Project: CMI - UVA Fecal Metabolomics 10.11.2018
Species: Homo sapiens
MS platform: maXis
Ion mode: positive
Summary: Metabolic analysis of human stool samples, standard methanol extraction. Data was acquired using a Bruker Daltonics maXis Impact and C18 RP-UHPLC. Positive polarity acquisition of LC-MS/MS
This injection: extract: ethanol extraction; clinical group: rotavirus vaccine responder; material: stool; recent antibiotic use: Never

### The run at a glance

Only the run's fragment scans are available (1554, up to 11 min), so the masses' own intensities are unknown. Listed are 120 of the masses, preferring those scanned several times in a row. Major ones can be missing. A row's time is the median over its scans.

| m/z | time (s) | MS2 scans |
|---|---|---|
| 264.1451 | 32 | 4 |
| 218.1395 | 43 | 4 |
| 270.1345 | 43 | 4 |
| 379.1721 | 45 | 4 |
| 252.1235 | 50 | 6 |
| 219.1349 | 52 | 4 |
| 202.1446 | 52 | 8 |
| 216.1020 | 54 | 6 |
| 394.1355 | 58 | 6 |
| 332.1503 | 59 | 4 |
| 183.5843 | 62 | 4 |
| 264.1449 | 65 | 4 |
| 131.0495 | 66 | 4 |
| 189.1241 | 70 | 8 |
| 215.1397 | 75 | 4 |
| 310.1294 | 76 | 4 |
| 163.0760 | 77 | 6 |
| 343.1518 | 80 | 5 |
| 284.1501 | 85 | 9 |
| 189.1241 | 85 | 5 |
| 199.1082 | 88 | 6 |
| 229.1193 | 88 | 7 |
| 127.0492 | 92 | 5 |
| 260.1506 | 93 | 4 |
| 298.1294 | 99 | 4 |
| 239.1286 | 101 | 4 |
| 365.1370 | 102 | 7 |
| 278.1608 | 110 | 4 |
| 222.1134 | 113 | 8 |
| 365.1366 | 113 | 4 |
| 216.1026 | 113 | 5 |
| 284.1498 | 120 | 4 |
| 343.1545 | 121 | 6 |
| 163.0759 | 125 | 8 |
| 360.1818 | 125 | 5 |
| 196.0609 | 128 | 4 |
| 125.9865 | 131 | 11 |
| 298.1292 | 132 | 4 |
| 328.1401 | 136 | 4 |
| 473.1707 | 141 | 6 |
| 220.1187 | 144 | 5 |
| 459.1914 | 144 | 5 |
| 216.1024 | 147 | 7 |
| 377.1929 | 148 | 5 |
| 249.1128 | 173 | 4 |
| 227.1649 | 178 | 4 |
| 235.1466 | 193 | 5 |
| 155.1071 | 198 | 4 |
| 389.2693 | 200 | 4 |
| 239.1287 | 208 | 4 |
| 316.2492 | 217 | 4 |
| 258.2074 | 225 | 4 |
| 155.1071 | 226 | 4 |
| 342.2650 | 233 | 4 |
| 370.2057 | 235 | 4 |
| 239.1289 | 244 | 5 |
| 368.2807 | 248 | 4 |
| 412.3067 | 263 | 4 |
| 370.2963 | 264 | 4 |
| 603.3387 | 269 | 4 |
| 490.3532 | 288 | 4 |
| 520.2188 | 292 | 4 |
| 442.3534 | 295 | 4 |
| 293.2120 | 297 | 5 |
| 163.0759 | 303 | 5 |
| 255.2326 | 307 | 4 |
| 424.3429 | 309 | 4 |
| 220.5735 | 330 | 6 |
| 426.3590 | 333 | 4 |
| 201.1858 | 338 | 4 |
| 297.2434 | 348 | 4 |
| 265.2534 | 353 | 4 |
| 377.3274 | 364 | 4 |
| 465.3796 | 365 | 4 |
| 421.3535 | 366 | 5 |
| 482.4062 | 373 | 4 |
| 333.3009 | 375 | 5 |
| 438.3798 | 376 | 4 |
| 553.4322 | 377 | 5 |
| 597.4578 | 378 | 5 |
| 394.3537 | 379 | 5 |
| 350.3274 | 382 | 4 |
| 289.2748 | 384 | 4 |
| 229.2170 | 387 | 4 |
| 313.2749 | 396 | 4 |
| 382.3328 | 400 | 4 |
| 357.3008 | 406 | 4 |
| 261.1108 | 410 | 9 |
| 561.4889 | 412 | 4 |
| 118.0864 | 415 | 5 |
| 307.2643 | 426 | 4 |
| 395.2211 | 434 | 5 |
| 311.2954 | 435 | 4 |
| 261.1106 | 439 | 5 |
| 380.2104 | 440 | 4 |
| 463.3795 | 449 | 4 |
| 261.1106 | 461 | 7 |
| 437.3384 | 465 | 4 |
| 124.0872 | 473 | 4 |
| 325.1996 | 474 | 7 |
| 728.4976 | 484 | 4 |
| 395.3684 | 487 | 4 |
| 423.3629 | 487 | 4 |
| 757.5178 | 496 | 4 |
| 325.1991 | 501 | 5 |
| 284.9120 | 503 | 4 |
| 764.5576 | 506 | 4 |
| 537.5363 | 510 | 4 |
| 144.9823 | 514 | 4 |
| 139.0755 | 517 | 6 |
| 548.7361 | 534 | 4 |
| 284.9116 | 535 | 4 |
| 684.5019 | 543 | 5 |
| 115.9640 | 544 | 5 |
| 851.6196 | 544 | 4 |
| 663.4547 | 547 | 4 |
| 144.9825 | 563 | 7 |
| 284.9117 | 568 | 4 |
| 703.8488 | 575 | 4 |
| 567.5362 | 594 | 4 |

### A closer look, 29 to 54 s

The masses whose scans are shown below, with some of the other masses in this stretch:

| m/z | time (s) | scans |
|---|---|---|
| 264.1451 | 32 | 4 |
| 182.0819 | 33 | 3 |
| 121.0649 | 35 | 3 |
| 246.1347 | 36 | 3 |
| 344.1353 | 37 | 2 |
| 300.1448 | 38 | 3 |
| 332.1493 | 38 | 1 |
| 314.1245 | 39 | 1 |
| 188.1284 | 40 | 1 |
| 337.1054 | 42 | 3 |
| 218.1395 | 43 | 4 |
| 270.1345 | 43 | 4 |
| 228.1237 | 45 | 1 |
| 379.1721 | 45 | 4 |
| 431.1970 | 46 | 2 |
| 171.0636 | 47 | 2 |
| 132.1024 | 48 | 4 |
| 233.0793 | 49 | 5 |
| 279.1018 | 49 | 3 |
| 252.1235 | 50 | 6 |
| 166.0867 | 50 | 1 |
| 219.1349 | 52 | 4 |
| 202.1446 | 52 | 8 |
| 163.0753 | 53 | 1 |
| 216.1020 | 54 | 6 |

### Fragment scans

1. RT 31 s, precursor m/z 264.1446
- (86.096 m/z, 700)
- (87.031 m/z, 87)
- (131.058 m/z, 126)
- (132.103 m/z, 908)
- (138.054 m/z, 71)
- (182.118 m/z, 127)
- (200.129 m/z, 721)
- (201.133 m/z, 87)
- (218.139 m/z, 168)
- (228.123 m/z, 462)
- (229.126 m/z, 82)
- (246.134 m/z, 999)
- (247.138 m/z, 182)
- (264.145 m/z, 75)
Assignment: C11H22NO6+; most likely C11H21NO6 as [M+H]+. No structure assigned. (p = 0.95). Class: Carboxylic acids and derivatives.
Peaks: 86.096: C5H12N+ (C6H10O6 lost); 132.103: C6H14NO2+ (C5H8O4 lost); 138.054: C7H8NO2+; 182.118: C10H16NO2+; 200.129: C10H18NO3+ (CH2O2 + H2O lost); 218.139: C10H20NO4+ (CH2O2 lost); 228.123: C11H18NO4+ (2 H2O lost); 246.134: C11H20NO5+ (H2O lost); 264.145: C11H22NO6+ precursor
Ranked candidates for C11H21NO6 [M+H]+: CC(C)CC(NCC(=O)C(O)C(O)CO)C(=O)O, p=8%; CC(C)CC(NC1OC(CO)C(O)C1O)C(=O)O (in silico), p=3%; CC(C)CC(NC(=O)CC(O)C(O)CO)C(=O)O (in silico), p=3%; something else, p=86%

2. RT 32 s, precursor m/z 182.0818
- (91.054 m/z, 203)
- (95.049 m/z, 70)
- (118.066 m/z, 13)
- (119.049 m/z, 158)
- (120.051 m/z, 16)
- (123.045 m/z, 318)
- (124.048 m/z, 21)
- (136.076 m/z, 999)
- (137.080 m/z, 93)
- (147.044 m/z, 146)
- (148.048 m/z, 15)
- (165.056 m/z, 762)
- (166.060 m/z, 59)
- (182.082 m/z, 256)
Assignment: [M+H]+, C9H11NO3, NC(Cc1ccc(O)cc1)C(=O)O, Tyrosine [level 2].
Peaks: 91.054: C7H7+ (C2H5NO3 lost); 95.049: C6H7O+ (C3H5NO2 lost); 118.066: C8H8N+ (CH2O2 + H2O lost); 119.049: C8H7O+ (CH5NO2 lost); 123.045: C7H7O2+ (C2H5NO lost); 136.076: C8H10NO+ (CH2O2 lost); 147.044: C9H7O2+ (H2O + NH3 lost); 165.056: C9H9O3+ (NH3 lost); 182.082: C9H12NO3+ precursor

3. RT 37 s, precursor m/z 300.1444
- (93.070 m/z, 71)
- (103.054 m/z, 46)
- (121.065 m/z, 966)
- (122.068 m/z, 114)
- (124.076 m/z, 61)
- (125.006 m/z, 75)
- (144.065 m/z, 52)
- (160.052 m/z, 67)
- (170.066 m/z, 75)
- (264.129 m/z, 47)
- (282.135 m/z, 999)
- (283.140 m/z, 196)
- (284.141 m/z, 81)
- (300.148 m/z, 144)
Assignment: C14H22NO6+; most likely C14H21NO6 as [M+H]+. No structure assigned. (p = 0.97).
Peaks: 93.070: C7H9+; 103.054: C8H7+ (C6H15NO6 lost); 121.065: C8H9O+ (C6H13NO5 lost); 124.076: C7H10NO+ (C7H12O5 lost); 144.065: C6H10NO3+ (C8H12O3 lost); 170.066: C4H12NO6+ (C10H10 lost); 282.135: C14H20NO5+ (H2O lost)
Ranked candidates for C14H21NO6 [M+H]+: Oc1ccc(CCNCC2(O)OCC(O)C(O)C2O)cc1 (in silico), p=6%; OCC1OC(O)(CNCCc2ccc(O)cc2)C(O)C1O (in silico), p=5%; something else, p=89%

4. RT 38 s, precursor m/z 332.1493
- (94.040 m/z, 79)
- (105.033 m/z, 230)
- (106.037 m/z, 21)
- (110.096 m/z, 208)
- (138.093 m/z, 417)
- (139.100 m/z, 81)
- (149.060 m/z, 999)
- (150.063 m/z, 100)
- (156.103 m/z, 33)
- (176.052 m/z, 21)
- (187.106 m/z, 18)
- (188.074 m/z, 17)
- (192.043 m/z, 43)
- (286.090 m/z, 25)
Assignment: C18H22NO5+; most likely C18H21NO5 as [M+H]+. No structure assigned. (p = 0.91).
Peaks: 105.033: C7H5O+; 110.096: C7H12N+; 138.093: C8H12NO+ (C10H10O4 lost); 149.060: C9H9O2+ (C9H13NO3 lost)
Ranked candidates for C18H21NO5 [M+H]+: COC(=O)C(C(=O)OC1CC2C3OC3C(C1)N2C)c1ccccc1 (in silico), p=11%; something else, p=89%

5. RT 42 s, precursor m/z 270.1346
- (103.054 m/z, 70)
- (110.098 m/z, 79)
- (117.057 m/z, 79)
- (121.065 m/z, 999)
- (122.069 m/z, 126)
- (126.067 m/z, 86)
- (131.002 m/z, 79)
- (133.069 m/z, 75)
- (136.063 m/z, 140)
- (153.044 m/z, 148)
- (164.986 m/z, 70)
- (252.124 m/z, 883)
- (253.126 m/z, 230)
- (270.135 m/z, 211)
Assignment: C13H20NO5+; most likely C13H19NO5 as [M+H]+. No structure assigned. A better scan would help confirm this. (p = 0.88).
Peaks: 103.054: C8H7+ (C5H13NO5 lost); 121.065: C8H9O+ (C5H11NO4 lost); 252.124: C13H18NO4+ (H2O lost); 270.135: C13H20NO5+ precursor

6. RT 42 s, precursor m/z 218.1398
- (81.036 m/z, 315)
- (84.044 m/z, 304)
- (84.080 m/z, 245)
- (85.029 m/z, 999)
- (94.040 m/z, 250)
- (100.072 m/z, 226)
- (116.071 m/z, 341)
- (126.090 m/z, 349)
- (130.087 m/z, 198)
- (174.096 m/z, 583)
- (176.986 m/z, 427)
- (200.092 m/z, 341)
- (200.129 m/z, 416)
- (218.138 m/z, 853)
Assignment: Ion formula C10H20NO4+; adduct and structure open.

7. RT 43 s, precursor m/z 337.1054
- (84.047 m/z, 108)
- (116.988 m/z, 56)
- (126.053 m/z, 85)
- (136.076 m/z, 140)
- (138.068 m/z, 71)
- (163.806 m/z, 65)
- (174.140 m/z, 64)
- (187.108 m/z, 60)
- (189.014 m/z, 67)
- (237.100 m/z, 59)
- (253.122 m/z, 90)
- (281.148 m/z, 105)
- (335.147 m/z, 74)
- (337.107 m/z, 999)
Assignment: Ion formula C18H18NaO5+; adduct and structure open. This ion alone may not settle the call.

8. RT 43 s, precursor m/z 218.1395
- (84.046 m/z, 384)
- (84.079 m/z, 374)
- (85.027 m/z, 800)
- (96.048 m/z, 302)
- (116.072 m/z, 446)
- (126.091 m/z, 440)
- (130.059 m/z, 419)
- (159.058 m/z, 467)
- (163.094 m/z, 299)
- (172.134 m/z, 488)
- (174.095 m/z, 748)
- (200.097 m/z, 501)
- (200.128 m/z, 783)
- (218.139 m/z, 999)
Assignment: Ion formula C10H20NO4+; adduct and structure open. Some main peaks are unassigned, so the spectrum may be mixed.

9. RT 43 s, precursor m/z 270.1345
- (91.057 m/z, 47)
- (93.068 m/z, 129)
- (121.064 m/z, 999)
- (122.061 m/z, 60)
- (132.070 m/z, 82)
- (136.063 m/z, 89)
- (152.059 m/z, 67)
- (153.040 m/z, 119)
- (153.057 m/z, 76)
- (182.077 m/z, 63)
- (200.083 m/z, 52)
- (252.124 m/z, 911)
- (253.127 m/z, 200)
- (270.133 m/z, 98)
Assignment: C13H20NO5+; most likely C13H19NO5 as [M+H]+. No structure assigned. A better scan would help confirm this. (p = 0.88).
Peaks: 121.064: C8H9O+ (C5H11NO4 lost); 252.124: C13H18NO4+ (H2O lost); 270.133: C13H20NO5+ precursor

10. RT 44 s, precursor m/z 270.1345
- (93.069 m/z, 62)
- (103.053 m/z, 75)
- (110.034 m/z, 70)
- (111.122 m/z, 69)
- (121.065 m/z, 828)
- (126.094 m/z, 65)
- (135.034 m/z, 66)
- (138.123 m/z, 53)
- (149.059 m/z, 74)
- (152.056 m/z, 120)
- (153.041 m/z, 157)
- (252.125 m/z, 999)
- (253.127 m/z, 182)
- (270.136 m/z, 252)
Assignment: C13H20NO5+; most likely C13H19NO5 as [M+H]+. No structure assigned. A better scan would help confirm this. (p = 0.88).
Peaks: 93.069: C7H9+ (C6H11NO5 lost); 121.065: C8H9O+ (C5H11NO4 lost); 152.056: C4H10NO5+ (C9H10 lost); 252.125: C13H18NO4+ (H2O lost); 270.136: C13H20NO5+ precursor

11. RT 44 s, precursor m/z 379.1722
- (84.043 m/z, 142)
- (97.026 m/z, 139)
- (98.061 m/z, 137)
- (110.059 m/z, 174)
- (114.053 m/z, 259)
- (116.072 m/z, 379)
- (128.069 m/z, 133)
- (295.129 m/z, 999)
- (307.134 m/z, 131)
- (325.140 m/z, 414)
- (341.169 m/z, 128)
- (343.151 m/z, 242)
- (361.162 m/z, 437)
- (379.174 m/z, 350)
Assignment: Best ion formula, uncertain: C15H27N2O9+. (p = 0.79).
Peaks: 98.061: C5H8NO+; 116.072: C5H10NO2+; 295.129: C14H19N2O5+; 325.140: C15H21N2O6+ (3 H2O lost); 343.151: C15H23N2O7+ (2 H2O lost); 361.162: C15H25N2O8+ (H2O lost); 379.174: C15H27N2O9+ precursor
Ranked candidates for C15H26N2O9 [M+H]+: CC(=O)NC1C(O)CC(O)(C(=O)O)OC1C(NC(=O)CC(C)O)C(C)O, p=11%; CC(=O)NC(C(C)O)C1OC(O)(C(=O)O)CC(O)C1NC(=O)CC(C)O, p=10%; CC(=O)NC1C(O)CC(O)(C(=O)NCC(C)C=O)OC1C(O)C(O)CO, p=10%; something else, p=69%

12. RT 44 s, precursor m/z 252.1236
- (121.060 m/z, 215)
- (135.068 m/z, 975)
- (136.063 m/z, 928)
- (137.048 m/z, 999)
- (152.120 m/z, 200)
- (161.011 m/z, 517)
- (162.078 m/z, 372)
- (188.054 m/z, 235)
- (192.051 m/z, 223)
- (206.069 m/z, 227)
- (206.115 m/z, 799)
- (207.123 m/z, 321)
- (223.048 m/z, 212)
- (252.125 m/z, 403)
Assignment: Ion formula C13H18NO4+; adduct and structure open.

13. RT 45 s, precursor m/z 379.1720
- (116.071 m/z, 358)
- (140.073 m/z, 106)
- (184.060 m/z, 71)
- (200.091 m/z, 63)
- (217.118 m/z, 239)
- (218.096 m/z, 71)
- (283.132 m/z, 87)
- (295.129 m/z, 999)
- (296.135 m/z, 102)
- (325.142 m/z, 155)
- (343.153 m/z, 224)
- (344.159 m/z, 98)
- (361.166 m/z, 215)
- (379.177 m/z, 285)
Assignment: C15H27N2O9+; most likely C15H26N2O9 as [M+H]+. No structure assigned. (p = 0.79).
Peaks: 116.071: C5H10NO2+; 217.118: C9H17N2O4+ (C6H10O5 lost); 295.129: C14H19N2O5+
Ranked candidates for C15H26N2O9 [M+H]+: CC(O)C(NCC(=O)C(O)C(O)C(O)CO)C(=O)N1CCCC1C(=O)O (in silico), p=15%; something else, p=85%

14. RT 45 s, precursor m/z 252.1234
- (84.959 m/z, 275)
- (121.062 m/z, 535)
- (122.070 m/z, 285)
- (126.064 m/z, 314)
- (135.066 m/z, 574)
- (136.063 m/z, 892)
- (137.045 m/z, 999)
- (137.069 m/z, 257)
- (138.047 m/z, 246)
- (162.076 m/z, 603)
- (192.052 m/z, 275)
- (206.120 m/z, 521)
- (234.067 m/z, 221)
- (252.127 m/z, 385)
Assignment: Best ion formula, uncertain: C13H18NO4+. Some main peaks are unassigned, so the spectrum may be mixed.

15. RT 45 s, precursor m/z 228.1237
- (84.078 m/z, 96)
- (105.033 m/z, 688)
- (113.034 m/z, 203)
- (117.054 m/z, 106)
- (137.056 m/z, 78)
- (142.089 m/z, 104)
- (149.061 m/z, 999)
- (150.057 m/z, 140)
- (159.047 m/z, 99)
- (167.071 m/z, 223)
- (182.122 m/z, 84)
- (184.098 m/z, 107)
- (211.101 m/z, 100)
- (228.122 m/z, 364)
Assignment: Ion formula C11H18NO4+; adduct and structure open. (p = 0.97).
Peaks: 105.033: C7H5O+; 117.054: C5H9O3+ (C6H9NO lost); 149.061: C9H9O2+; 167.071: C9H11O3+ (C2H7NO lost); 228.122: C11H18NO4+ precursor

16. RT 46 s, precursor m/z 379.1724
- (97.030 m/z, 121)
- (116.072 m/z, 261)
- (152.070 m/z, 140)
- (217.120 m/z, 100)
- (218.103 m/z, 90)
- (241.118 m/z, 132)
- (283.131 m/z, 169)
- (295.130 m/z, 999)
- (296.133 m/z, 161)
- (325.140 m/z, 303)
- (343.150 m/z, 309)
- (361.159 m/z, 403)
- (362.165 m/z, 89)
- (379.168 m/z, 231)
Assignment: Best ion formula, uncertain: C15H27N2O9+. (p = 0.87).
Peaks: 152.070: C8H10NO2+; 217.120: C9H17N2O4+ (C6H10O5 lost); 218.103: C9H16NO5+ (C6H11NO4 lost); 241.118: C11H17N2O4+ (C4H10O5 lost); 295.130: C14H19N2O5+; 325.140: C15H21N2O6+ (3 H2O lost); 343.150: C15H23N2O7+ (2 H2O lost); 379.168: C15H27N2O9+ precursor
Ranked candidates for C15H26N2O9 [M+H]+: CC(=O)NC1C(O)CC(O)(C(=O)NCC(C)C=O)OC1C(O)C(O)CO, p=15%; CC(=O)NC(C(C)O)C1OC(O)(C(=O)O)CC(O)C1NC(=O)CC(C)O, p=12%; CC(=O)NC1C(O)CC(O)(C(=O)O)OC1C(NC(=O)CC(C)O)C(C)O, p=6%; CC(=O)NC1C(O)CC(O)(C(=O)O)OC1C(NC(=O)CCCO)C(C)O, p=4%; something else, p=63%

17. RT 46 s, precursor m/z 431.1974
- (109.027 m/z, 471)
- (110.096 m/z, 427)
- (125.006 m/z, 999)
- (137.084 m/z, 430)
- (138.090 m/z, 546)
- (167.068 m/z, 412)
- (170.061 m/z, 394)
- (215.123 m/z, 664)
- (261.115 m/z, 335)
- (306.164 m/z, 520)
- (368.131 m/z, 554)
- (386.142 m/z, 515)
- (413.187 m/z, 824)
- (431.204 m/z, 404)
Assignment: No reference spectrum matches. Formula: undetermined. Neutral losses: H2O to 413.187. Fragments with one fitting formula: 110.096 C7H12N+.

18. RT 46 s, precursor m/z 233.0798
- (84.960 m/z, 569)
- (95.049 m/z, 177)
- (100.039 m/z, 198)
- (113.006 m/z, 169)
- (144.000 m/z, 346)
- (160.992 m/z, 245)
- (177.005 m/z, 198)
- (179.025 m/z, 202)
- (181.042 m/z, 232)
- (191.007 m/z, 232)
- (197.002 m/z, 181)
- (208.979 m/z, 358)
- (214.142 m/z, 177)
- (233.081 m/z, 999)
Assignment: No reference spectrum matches. Formula: undetermined. Fragments with one fitting formula: 100.039 C4H6NO2+, 95.049 C6H7O+.

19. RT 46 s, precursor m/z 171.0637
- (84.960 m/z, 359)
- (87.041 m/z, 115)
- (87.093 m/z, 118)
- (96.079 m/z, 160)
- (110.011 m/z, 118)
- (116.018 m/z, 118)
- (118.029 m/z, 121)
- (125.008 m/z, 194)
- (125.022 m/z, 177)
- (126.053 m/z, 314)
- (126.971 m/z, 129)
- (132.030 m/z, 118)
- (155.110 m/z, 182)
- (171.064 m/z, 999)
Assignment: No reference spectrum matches. Formula: undetermined. Neutral losses: C2H6O to 125.022.

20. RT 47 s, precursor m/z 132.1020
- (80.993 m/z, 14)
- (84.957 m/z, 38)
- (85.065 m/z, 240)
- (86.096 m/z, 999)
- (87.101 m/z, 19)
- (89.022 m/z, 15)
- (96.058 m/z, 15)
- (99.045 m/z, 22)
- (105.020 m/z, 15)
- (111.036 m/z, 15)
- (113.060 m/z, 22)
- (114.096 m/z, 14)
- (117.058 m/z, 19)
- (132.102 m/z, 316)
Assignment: C6H14NO2+; most likely C6H13NO2 as [M+H]+. No structure assigned. (p = 0.95). Class: Carboxylic acids and derivatives.
Peaks: 85.065: C5H9O+ (CH5NO lost); 86.096: C5H12N+ (CH2O2 lost); 132.102: C6H14NO2+ precursor
Ranked candidates for C6H13NO2 [M+H]+: Leucine, CC(C)CC(N)C(=O)O, p=29%; Isoleucine, CCC(C)C(N)C(=O)O, p=7%; something else, p=64%

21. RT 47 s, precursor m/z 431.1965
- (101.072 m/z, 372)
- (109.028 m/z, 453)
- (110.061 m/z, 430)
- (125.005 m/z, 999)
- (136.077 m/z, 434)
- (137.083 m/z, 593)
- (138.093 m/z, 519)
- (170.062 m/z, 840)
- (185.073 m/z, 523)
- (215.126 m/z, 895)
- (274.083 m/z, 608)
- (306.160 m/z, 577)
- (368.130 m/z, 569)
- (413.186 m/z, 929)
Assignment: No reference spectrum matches. Formula: undetermined. Neutral losses: H2O to 413.186. Fragments with one fitting formula: 137.083 C6H9N4+.

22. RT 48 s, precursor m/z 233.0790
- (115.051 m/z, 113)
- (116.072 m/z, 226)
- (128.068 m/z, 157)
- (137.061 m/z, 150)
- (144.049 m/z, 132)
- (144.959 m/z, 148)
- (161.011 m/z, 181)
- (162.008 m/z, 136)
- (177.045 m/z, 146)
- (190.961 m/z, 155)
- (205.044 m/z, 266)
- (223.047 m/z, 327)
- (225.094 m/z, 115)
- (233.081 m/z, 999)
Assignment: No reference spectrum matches. Formula: undetermined.

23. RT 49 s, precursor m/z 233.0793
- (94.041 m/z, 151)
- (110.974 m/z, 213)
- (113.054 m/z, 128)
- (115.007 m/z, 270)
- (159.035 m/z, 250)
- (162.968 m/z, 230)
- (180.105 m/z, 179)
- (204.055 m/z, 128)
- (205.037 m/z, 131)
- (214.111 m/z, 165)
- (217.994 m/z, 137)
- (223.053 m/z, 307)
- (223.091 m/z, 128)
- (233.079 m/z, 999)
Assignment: Ion formula C11H14NaO4+; adduct and structure open. This ion alone may not settle the call. Some main peaks are unassigned, so the spectrum may be mixed.

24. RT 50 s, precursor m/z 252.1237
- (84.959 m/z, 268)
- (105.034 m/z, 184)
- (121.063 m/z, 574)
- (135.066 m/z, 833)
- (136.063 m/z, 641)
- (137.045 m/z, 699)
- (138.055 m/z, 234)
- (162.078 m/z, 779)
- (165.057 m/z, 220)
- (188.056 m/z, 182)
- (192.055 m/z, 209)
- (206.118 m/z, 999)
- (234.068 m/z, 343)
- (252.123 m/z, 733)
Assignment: Best ion formula, uncertain: C13H18NO4+.

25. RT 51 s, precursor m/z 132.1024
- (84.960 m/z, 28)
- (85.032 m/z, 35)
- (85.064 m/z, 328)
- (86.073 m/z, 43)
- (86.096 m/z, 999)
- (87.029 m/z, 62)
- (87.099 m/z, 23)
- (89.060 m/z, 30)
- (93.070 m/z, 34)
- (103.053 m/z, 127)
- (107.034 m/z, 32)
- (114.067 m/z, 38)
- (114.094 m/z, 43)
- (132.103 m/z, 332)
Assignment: [M+H]+ of C6H13NO2; a weak lead is Leucine, CC(C)CC(N)C(=O)O or something close to it. (p = 0.57). Class: Carboxylic acids and derivatives.
Peaks: 85.064: C5H9O+ (CH5NO lost); 86.096: C5H12N+ (CH2O2 lost); 132.103: C6H14NO2+ precursor
Ranked candidates for C6H13NO2 [M+H]+: Leucine, CC(C)CC(N)C(=O)O, p=29%; Isoleucine, CCC(C)C(N)C(=O)O, p=5%; something else, p=66%

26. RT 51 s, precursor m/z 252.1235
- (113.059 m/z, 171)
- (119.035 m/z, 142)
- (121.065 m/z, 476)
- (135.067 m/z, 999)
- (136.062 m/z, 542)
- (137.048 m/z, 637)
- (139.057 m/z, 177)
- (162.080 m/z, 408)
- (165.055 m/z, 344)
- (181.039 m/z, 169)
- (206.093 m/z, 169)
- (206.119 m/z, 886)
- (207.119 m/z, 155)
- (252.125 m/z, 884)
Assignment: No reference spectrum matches. Formula: undetermined. Fragments with one fitting formula: 121.065 C8H9O+.

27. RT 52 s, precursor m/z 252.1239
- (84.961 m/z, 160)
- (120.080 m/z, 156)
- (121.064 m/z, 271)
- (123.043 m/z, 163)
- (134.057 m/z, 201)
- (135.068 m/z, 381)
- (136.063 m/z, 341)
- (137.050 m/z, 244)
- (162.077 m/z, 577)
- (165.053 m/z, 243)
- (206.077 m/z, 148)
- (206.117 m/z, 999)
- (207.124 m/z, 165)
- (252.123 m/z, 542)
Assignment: C13H18NO4+; most likely C13H17NO4 as [M+H]+. No structure assigned. (p = 0.81). Class: Carboxylic acids and derivatives.
Peaks: 121.064: C8H9O+ (C5H9NO3 lost); 123.043: C7H7O2+ (C6H11NO2 lost); 135.068: C8H9NO+•; 162.077: C6H12NO4+ (C7H6 lost); 206.117: C12H16NO2+ (CH2O2 lost); 252.123: C13H18NO4+ precursor

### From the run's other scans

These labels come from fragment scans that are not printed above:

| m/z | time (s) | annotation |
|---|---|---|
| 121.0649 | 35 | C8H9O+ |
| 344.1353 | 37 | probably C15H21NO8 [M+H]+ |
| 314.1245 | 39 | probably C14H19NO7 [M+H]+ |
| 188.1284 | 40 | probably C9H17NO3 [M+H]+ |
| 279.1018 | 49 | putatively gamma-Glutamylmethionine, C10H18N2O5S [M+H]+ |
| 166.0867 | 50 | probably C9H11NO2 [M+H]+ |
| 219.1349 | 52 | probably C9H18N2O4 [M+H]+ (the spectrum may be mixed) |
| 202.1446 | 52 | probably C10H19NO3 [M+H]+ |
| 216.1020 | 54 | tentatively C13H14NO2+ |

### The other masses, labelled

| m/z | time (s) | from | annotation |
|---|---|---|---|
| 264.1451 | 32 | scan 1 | probably C11H21NO6 [M+H]+ |
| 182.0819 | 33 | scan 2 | putatively Tyrosine, C9H11NO3 [M+H]+ |
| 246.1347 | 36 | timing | probably [M+H-H2O]+ of the molecule that gives 264.1451 (C11H21NO6) |
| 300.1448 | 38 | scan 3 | probably C14H21NO6 [M+H]+ |
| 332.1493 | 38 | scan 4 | probably C18H21NO5 [M+H]+ |
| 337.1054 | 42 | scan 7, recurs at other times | probably C18H18NaO5+ (perhaps background, or a peak's tail) |
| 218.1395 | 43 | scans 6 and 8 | probably C10H20NO4+ |
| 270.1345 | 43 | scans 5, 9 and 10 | probably C13H19NO5 [M+H]+ |
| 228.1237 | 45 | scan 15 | C11H18NO4+ |
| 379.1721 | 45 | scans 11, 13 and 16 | probably C15H26N2O9 [M+H]+ |
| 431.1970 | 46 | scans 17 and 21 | unknown |
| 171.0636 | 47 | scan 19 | unknown |
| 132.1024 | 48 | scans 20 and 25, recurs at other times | tentatively Leucine or an isomer, C6H13NO2 [M+H]+ (perhaps background, or a peak's tail) |
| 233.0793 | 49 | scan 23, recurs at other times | probably C11H14NaO4+ (the spectrum may be mixed) (perhaps background, or a peak's tail) |
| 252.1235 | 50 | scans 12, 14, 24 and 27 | probably C13H17NO4 [M+H]+ |
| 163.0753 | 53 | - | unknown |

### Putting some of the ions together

- At 32 s, 2 masses probably come from one molecule, C11H21NO6: 264.1451 [M+H]+ and 246.1347 [M+H-H2O]+.